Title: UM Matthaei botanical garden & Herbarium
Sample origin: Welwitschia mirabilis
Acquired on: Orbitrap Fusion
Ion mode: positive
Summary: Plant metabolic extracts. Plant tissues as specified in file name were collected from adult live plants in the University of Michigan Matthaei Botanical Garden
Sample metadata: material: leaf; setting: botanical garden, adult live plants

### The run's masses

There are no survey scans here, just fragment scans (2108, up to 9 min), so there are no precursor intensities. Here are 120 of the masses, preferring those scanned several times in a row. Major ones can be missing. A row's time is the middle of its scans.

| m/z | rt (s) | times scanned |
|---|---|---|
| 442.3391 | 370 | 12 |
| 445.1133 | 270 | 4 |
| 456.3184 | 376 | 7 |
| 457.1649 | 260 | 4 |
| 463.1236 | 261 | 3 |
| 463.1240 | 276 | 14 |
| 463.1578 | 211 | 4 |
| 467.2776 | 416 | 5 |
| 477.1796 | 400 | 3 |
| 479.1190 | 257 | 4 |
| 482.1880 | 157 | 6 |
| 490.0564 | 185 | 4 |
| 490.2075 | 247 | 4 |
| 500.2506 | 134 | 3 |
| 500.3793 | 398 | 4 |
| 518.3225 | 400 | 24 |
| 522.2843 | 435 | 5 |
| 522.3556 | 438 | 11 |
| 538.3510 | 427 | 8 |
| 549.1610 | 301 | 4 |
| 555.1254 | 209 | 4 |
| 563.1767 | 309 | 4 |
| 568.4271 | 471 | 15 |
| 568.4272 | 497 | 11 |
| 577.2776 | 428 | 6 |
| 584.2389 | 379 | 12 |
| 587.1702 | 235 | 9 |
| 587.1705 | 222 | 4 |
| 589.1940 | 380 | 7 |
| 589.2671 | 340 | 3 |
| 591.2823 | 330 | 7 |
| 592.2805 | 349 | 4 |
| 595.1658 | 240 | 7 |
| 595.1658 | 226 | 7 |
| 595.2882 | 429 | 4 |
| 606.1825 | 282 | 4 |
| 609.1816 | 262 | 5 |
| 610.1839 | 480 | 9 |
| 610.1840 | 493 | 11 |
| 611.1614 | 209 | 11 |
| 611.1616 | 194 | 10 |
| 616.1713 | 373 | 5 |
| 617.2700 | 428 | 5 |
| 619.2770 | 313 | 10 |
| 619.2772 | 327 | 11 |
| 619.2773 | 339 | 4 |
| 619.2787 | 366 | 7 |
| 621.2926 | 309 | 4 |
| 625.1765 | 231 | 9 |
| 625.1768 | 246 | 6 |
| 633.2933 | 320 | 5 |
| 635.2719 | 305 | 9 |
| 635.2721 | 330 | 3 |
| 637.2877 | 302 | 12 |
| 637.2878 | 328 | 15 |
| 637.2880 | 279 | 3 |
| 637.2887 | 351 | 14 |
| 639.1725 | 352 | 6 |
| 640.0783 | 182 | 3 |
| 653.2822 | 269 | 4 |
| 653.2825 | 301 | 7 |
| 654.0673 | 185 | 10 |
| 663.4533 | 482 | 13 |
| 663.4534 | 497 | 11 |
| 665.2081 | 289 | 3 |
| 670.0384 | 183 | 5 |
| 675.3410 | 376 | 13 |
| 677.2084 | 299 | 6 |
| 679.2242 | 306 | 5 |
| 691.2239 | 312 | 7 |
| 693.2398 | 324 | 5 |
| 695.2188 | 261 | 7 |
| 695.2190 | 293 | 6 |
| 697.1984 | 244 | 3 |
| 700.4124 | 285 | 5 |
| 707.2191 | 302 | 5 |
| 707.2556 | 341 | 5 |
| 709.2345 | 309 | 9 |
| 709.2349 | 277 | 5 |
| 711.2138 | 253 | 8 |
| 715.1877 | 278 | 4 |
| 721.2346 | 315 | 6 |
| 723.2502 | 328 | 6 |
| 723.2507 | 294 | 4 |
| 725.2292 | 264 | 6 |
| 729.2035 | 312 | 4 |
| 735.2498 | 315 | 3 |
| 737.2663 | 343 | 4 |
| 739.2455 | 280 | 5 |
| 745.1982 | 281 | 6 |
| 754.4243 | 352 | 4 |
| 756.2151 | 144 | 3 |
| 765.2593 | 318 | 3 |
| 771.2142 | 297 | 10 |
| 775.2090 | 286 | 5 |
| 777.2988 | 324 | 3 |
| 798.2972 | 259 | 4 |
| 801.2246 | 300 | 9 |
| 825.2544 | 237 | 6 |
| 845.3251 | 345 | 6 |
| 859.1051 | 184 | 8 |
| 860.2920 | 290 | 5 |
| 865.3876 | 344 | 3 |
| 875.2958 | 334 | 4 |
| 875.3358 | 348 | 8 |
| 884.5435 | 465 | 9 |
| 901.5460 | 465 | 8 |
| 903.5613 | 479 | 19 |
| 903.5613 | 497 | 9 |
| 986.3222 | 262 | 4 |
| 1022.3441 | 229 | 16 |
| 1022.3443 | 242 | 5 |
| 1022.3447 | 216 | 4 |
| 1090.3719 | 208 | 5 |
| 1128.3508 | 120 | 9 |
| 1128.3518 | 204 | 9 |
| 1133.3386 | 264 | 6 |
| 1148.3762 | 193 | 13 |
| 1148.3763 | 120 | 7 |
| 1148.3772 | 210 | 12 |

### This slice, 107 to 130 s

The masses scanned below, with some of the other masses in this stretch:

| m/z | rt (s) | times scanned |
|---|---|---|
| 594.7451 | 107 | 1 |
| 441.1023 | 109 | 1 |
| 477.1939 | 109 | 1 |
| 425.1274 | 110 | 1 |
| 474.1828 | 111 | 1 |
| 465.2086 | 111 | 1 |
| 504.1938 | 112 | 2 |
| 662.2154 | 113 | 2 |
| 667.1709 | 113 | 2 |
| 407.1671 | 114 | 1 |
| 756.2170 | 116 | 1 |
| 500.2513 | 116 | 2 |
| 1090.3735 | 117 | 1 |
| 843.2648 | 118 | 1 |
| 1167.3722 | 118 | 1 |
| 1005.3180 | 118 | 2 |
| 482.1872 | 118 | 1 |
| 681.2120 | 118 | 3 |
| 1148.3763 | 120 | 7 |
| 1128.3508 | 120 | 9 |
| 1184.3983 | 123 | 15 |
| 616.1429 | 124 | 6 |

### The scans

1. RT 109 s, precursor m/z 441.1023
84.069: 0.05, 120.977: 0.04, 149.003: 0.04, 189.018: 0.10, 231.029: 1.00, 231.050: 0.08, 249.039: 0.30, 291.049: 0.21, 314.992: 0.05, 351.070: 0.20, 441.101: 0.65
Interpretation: Formula candidates: C13H22N4O11P+ 0.42.

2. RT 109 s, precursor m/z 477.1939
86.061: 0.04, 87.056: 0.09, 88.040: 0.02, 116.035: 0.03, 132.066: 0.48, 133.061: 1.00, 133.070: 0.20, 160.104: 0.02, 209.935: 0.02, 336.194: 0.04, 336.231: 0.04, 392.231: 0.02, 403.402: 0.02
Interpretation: Fragments with one fitting formula: 132.066 C5H10NO3+, 87.056 C3H7N2O+.

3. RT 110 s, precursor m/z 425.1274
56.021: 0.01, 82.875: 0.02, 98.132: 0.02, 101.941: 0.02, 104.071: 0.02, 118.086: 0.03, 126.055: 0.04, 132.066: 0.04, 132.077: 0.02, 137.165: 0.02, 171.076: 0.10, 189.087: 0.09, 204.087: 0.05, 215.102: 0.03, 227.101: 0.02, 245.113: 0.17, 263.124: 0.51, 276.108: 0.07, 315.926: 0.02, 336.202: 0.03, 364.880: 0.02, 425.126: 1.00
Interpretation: Composition C14H26NaO13+; not identified further. Another ion of the same compound would help confirm this.

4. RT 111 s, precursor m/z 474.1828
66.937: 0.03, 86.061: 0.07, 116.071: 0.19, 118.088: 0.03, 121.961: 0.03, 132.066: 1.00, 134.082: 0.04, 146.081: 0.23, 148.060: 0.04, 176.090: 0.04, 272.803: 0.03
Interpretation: Ion formula probably C17H32NO14+.
Possible structures for C17H31NO14 [M+H]+ (probability):
OCC1OC(OC2C(CO)OC(OC3C(O)CNOC3CO)C(O)C2O)C(O)C(O)C1O 0.04
OCC1ONCC(OC2OC(CO)C(O)C(OC3OC(CO)C(O)C(O)C3O)C2O)C1O 0.04
CC(CO)(OCC1OC(OC2OC(CO)C(O)C(O)C2O)C(O)C(O)C1O)C(N)C(=O)O (in silico) 0.03
something else 0.89
Peaks:
86.061: C4H8NO+
116.071: C5H10NO2+
132.066: C5H10NO3+
146.081: C6H12NO3+

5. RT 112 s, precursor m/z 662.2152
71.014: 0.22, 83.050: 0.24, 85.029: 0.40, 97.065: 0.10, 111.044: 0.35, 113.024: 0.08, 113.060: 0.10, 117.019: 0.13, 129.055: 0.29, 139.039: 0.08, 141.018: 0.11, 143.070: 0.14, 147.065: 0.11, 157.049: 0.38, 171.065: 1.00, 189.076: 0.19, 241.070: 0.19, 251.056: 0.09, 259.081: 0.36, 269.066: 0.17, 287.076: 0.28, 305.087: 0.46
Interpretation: Ion C24H40NO20+, likely [M+NH4]+ of C24H36O20; structure open. Likely class: Organooxygen compounds.
Peaks:
71.014: C3H3O2+
83.050: C5H7O+
85.029: C4H5O2+
97.065: C6H9O+
111.044: C6H7O2+
113.024: C5H5O3+
113.060: C6H9O2+
117.019: C4H5O4+
129.055: C6H9O3+
139.039: C7H7O3+
141.018: C6H5O4+
143.070: C7H11O3+
147.065: C6H11O4+
157.049: C7H9O4+
171.065: C8H11O4+
189.076: C8H13O5+
241.070: C11H13O6+
251.056: C12H11O6+
259.081: C11H15O7+
269.066: C12H13O7+
287.076: C12H15O8+
305.087: C12H17O9+

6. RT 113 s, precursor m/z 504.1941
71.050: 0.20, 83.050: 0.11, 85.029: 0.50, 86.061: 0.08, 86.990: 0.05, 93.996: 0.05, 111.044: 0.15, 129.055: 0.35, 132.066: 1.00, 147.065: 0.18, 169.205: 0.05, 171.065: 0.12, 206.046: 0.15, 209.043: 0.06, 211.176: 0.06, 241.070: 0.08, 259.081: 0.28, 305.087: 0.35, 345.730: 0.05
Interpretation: Composition C18H34NO15+; not identified further. This scan alone may not settle the call.
Peaks:
71.050: C4H7O+
83.050: C5H7O+
85.029: C4H5O2+
111.044: C6H7O2+
129.055: C6H9O3+
147.065: C6H11O4+
171.065: C8H11O4+
241.070: C11H13O6+
259.081: C11H15O7+

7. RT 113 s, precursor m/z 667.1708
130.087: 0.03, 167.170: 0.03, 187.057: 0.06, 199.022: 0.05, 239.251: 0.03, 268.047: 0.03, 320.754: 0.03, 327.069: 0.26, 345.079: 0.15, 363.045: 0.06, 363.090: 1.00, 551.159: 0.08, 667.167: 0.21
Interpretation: Appears at about the same time as scan 5, and together they fit one molecule, C24H36O20, as [M+NH4]+ there and [M+Na]+ here. Tentatively CC1OC(O)C(OC2OC(C(=O)O)C(OC3OC(C)C(O)C(O)C3OC3OC(C(=O)O)=CC(O)C3O)C(O)C2O)C(O)C1O or a related isomer (C24H36O20, [M+Na]+). Likely class: Organooxygen compounds.
Peaks:
187.057: C6H12NaO5+
199.022: C6H8NaO6+
327.069: C12H16NaO9+
345.079: C12H18NaO10+
363.090: C12H20NaO11+
667.167: C24H36NaO20+ (precursor)

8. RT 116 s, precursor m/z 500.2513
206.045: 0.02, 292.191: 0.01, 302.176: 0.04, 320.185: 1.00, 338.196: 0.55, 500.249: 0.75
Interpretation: Ion C24H38NO10+, likely [M+H]+ of C24H37NO10; structure open.
Peaks:
320.185: C18H26NO4+
338.196: C18H28NO5+
500.249: C24H38NO10+ (precursor)

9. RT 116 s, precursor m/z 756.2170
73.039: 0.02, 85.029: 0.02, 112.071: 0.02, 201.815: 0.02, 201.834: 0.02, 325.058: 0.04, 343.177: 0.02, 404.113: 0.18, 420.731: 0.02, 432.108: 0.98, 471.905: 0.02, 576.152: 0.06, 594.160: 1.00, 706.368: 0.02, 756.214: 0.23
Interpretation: Ion formula probably C36H38NO17+.
Peaks:
404.113: C23H18NO6+
432.108: C24H18NO7+
576.152: C30H26NO11+
594.160: C30H28NO12+
756.214: C36H38NO17+ (precursor)

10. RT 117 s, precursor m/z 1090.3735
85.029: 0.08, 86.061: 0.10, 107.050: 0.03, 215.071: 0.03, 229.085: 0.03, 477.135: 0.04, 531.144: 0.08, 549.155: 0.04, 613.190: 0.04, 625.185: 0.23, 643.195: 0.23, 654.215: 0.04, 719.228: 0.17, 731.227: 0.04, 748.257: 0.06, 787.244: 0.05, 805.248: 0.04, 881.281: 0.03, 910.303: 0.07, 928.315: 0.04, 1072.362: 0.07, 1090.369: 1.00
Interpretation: Losses from the precursor: H2O to 1072.362. Fragments with one fitting formula: 107.050 C7H7O+, 86.061 C4H8NO+, 85.029 C4H5O2+.

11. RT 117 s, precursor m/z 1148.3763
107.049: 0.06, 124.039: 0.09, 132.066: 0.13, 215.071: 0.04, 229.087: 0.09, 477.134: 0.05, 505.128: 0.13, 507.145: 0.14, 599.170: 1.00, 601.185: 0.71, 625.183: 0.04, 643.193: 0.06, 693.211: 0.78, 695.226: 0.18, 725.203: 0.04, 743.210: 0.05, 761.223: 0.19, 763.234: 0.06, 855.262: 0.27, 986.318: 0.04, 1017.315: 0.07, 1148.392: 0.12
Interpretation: Fragments with one fitting formula: 132.066 C5H10NO3+, 107.049 C7H7O+.

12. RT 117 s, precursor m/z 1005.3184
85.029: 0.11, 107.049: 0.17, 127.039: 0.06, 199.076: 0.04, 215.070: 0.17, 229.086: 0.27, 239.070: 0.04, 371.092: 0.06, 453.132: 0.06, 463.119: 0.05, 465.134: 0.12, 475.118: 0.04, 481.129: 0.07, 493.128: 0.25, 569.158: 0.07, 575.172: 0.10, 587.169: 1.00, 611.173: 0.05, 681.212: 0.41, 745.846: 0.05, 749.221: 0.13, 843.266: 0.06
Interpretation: Ion C54H53O19+, likely [M+H]+ of C54H52O19; structure open. Likely class: 2-arylbenzofuran flavonoids.
Peaks:
85.029: C4H5O2+
107.049: C7H7O+
127.039: C6H7O3+
199.076: C13H11O2+
215.070: C13H11O3+
229.086: C14H13O3+
371.092: C23H15O5+
453.132: C28H21O6+
463.119: C29H19O6+
465.134: C29H21O6+
475.118: C30H19O6+
481.129: C29H21O7+
493.128: C30H21O7+
569.158: C36H25O7+
575.172: C35H27O8+
587.169: C36H27O8+
611.173: C38H27O8+
681.212: C42H33O9+
749.221: C42H37O13+
843.266: C48H43O14+

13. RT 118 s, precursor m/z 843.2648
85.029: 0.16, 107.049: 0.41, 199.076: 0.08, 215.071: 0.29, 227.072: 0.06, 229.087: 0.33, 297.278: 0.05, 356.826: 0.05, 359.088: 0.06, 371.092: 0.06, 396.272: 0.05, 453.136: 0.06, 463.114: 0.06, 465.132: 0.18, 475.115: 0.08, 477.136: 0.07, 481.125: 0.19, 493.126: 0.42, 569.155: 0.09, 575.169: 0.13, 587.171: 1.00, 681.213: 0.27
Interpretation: Tentatively OCC1OC(Oc2cc(O)c3c(c2)C2C(c4ccc(O)cc4)c4c(O)cc(O)cc4C4c5c(cc(O)cc5C2C3c2ccc(O)cc2)OC4c2ccc(O)cc2)C(O)C(O)C1O or a related isomer (C48H42O14, [M+H]+).
Peaks:
85.029: C4H5O2+
107.049: C7H7O+
199.076: C13H11O2+
215.071: C13H11O3+
229.087: C14H13O3+
371.092: C23H15O5+
453.136: C28H21O6+
465.132: C29H21O6+
477.136: C30H21O6+
493.126: C30H21O7+
575.169: C35H27O8+
587.171: C36H27O8+
681.213: C42H33O9+

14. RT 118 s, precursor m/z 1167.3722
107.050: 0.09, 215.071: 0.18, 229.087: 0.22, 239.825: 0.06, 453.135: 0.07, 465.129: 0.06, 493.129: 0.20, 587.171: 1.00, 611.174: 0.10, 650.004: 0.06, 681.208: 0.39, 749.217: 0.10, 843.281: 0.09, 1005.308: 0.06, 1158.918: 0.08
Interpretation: Composition C60H63O24+; not identified further. Some main peaks are unassigned, so the spectrum may be mixed.

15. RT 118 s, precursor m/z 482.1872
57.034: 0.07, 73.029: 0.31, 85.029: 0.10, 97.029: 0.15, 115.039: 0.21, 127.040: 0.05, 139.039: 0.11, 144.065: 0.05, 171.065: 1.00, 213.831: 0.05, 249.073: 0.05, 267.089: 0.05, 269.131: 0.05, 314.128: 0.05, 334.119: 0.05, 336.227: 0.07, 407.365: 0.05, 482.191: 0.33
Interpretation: Composition C19H32NO13+; not identified further. Likely class: Organooxygen compounds.
Peaks:
57.034: C3H5O+
73.029: C3H5O2+
85.029: C4H5O2+
97.029: C5H5O2+
115.039: C5H7O3+
127.040: C6H7O3+
139.039: C7H7O3+
171.065: C8H11O4+
482.191: C19H32NO13+ (precursor)

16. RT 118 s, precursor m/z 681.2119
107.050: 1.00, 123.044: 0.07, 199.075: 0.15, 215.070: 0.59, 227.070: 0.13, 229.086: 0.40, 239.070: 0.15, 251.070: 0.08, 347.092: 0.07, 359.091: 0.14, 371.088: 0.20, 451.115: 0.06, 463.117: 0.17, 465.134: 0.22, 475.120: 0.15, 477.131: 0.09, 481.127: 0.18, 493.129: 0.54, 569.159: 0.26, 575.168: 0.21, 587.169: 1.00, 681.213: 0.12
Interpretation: Composition C42H33O9+; not identified further.
Peaks:
107.050: C7H7O+
123.044: C7H7O2+
199.075: C13H11O2+
215.070: C13H11O3+
227.070: C14H11O3+
229.086: C14H13O3+
239.070: C15H11O3+
251.070: C16H11O3+
347.092: C21H15O5+
359.091: C22H15O5+
463.117: C29H19O6+
465.134: C29H21O6+
475.120: C30H19O6+
481.127: C29H21O7+
493.129: C30H21O7+
569.159: C36H25O7+
575.168: C35H27O8+
587.169: C36H27O8+ (loss of C6H6O)
681.213: C42H33O9+ (precursor)

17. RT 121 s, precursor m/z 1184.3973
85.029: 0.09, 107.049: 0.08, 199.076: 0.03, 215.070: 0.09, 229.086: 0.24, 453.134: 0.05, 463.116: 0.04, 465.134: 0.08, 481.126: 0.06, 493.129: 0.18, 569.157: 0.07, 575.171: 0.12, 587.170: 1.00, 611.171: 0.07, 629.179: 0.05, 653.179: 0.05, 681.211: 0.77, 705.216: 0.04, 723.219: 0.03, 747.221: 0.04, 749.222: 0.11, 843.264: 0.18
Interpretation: Composition C60H66NO24+; not identified further. Likely class: 2-arylbenzofuran flavonoids.
Peaks:
85.029: C4H5O2+
107.049: C7H7O+
215.070: C13H11O3+
229.086: C14H13O3+
453.134: C28H21O6+
463.116: C29H19O6+
465.134: C29H21O6+
493.129: C30H21O7+
749.222: C42H37O13+
843.264: C48H43O14+

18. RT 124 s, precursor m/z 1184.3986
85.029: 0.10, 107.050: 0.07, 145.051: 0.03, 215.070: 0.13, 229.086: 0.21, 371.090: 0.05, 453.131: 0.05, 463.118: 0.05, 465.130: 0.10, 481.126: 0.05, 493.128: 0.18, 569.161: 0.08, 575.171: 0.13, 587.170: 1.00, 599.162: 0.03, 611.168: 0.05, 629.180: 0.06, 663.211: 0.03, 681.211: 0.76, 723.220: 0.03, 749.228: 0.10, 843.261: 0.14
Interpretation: Composition C60H66NO24+; not identified further.
Peaks:
85.029: C4H5O2+
107.050: C7H7O+
215.070: C13H11O3+
229.086: C14H13O3+
371.090: C23H15O5+
463.118: C29H19O6+
493.128: C30H21O7+
749.228: C35H41O18+

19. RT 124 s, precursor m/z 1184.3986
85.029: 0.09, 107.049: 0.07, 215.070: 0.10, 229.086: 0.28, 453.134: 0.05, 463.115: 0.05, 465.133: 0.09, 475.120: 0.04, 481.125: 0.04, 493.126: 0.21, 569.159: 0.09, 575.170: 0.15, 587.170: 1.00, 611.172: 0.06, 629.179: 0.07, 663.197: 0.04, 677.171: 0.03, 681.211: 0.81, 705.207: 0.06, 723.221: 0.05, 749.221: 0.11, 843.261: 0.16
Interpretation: Composition C60H66NO24+; not identified further.
Peaks:
85.029: C4H5O2+
107.049: C7H7O+
215.070: C13H11O3+
229.086: C14H13O3+
453.134: C28H21O6+
465.133: C29H21O6+
493.126: C30H21O7+
749.221: C42H37O13+
843.261: C48H43O14+

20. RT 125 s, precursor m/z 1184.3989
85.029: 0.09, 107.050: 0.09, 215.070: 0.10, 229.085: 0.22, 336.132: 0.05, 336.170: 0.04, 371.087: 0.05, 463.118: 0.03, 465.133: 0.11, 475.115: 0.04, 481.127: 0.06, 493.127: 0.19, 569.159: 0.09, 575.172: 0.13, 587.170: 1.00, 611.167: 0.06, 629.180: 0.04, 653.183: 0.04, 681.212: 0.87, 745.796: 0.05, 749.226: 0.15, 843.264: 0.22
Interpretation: Composition C60H66NO24+; not identified further. Likely class: 2-arylbenzofuran flavonoids.
Peaks:
85.029: C4H5O2+
107.050: C7H7O+
215.070: C13H11O3+
229.085: C14H13O3+
465.133: C29H21O6+
475.115: C12H27O19+
481.127: C29H21O7+
493.127: C30H21O7+
843.264: C48H43O14+

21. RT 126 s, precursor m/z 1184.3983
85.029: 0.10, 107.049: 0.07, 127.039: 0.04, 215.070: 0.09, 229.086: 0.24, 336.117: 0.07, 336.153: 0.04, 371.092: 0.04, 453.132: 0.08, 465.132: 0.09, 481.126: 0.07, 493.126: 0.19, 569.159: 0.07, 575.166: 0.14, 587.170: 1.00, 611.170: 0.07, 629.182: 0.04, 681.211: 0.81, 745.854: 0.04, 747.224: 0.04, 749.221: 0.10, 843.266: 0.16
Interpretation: Composition C60H66NO24+; not identified further.
Peaks:
85.029: C4H5O2+
107.049: C7H7O+
215.070: C13H11O3+
229.086: C14H13O3+
371.092: C23H15O5+
453.132: C28H21O6+
465.132: C29H21O6+
481.126: C29H21O7+
493.126: C30H21O7+
749.221: C42H37O13+
843.266: C48H43O14+

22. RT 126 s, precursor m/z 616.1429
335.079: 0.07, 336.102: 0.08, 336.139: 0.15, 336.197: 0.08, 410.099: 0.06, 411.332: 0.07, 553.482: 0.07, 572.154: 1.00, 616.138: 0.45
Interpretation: Formula candidates: C30H27NNaO12+ 0.17; C25H31NO15P+ 0.16. Losses from the precursor: CO2 to 572.154.

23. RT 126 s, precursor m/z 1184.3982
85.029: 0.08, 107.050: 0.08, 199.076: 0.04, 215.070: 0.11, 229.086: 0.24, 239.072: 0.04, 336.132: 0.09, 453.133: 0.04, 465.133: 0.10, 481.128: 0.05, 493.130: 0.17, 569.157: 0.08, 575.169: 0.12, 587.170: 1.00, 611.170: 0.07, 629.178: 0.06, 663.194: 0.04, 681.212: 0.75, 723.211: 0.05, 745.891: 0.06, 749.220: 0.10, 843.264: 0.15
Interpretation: Composition C60H66NO24+; not identified further. Likely class: 2-arylbenzofuran flavonoids.
Peaks:
85.029: C4H5O2+
107.050: C7H7O+
215.070: C13H11O3+
229.086: C14H13O3+
465.133: C29H21O6+
481.128: C29H21O7+
493.130: C30H21O7+
749.220: C42H37O13+
843.264: C48H43O14+

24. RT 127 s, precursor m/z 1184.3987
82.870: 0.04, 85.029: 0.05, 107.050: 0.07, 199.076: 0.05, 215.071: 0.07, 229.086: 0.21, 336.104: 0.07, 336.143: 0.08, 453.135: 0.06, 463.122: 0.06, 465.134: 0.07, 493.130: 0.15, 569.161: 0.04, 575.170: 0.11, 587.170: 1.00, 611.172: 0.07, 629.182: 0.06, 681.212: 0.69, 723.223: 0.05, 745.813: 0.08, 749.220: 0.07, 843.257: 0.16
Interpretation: Composition C60H66NO24+; not identified further. Likely class: 2-arylbenzofuran flavonoids.
Peaks:
85.029: C4H5O2+
107.050: C7H7O+
199.076: C13H11O2+
215.071: C13H11O3+
229.086: C14H13O3+
336.143: C17H22NO6+
453.135: C28H21O6+
463.122: C22H23O11+
465.134: C29H21O6+
493.130: C30H21O7+
749.220: C42H37O13+
843.257: C37H47O22+

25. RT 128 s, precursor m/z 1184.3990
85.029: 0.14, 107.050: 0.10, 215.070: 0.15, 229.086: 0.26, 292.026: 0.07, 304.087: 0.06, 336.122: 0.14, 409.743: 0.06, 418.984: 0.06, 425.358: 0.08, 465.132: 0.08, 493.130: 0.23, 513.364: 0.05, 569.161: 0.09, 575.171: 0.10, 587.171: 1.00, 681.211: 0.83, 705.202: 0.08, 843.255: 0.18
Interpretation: Composition C60H66NO24+; not identified further. Likely class: 2-arylbenzofuran flavonoids.
Peaks:
85.029: C4H5O2+
107.050: C7H7O+
215.070: C13H11O3+
229.086: C14H13O3+
304.087: C8H18NO11+
336.122: C20H18NO4+
465.132: C29H21O6+
493.130: C30H21O7+
705.202: C33H37O17+

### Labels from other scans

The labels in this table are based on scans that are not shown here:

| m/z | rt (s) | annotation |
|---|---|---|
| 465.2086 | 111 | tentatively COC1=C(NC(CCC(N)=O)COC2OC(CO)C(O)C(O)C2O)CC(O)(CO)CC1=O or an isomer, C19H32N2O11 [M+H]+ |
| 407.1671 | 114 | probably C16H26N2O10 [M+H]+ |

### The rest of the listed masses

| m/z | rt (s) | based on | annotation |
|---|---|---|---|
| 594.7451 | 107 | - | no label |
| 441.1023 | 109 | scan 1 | no label |
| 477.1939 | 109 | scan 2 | no label |
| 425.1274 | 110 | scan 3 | probably C14H26NaO13+ |
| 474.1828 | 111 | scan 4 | tentatively C17H32NO14+ |
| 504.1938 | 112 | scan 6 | probably C18H34NO15+ |
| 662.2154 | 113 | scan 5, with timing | probably [M+NH4]+ of the molecule that gives 667.1709 (C24H36O20) |
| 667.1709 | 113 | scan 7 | tentatively CC1OC(O)C(OC2OC(C(=O)O)C(OC3OC(C)C(O)C(O)C3OC3OC(C(=O)O)=CC(O)C3O)C(O)C2O)C(O)C1O or an isomer, C24H36O20 [M+Na]+ |
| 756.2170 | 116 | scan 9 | tentatively C36H38NO17+ |
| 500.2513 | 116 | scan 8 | probably C24H37NO10 [M+H]+ |
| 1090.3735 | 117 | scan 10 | no label |
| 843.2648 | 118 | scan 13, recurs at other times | tentatively OCC1OC(Oc2cc(O)c3c(c2)C2C(c4ccc(O)cc4)c4c(O)cc(O)cc4C4c5c(cc(O)cc5C2C3c2ccc(O)cc2)OC4c2ccc(O)cc2)C(O)C(O)C1O or an isomer, C48H42O14 [M+H]+ (perhaps background, or a peak's tail) |
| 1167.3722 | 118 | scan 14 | probably C60H63O24+ (the spectrum may be mixed) |
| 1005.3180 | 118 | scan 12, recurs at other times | probably C54H52O19 [M+H]+ (perhaps background, or a peak's tail) |
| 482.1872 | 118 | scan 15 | C19H32NO13+ |
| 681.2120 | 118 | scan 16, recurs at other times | C42H33O9+ (perhaps background, or a peak's tail) |
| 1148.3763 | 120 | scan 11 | no label |
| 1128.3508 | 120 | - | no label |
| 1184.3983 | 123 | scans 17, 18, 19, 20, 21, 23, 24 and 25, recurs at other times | C60H66NO24+ (perhaps background, or a peak's tail) |
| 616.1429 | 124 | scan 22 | no label |

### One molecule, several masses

- At 113 s, 2 masses probably come from one molecule, tentatively CC1OC(O)C(OC2OC(C(=O)O)C(OC3OC(C)C(O)C(O)C3OC3OC(C(=O)O)=CC(O)C3O)C(O)C2O)C(O)C1O or an isomer (C24H36O20): 667.1709 [M+Na]+ and 662.2154 [M+NH4]+.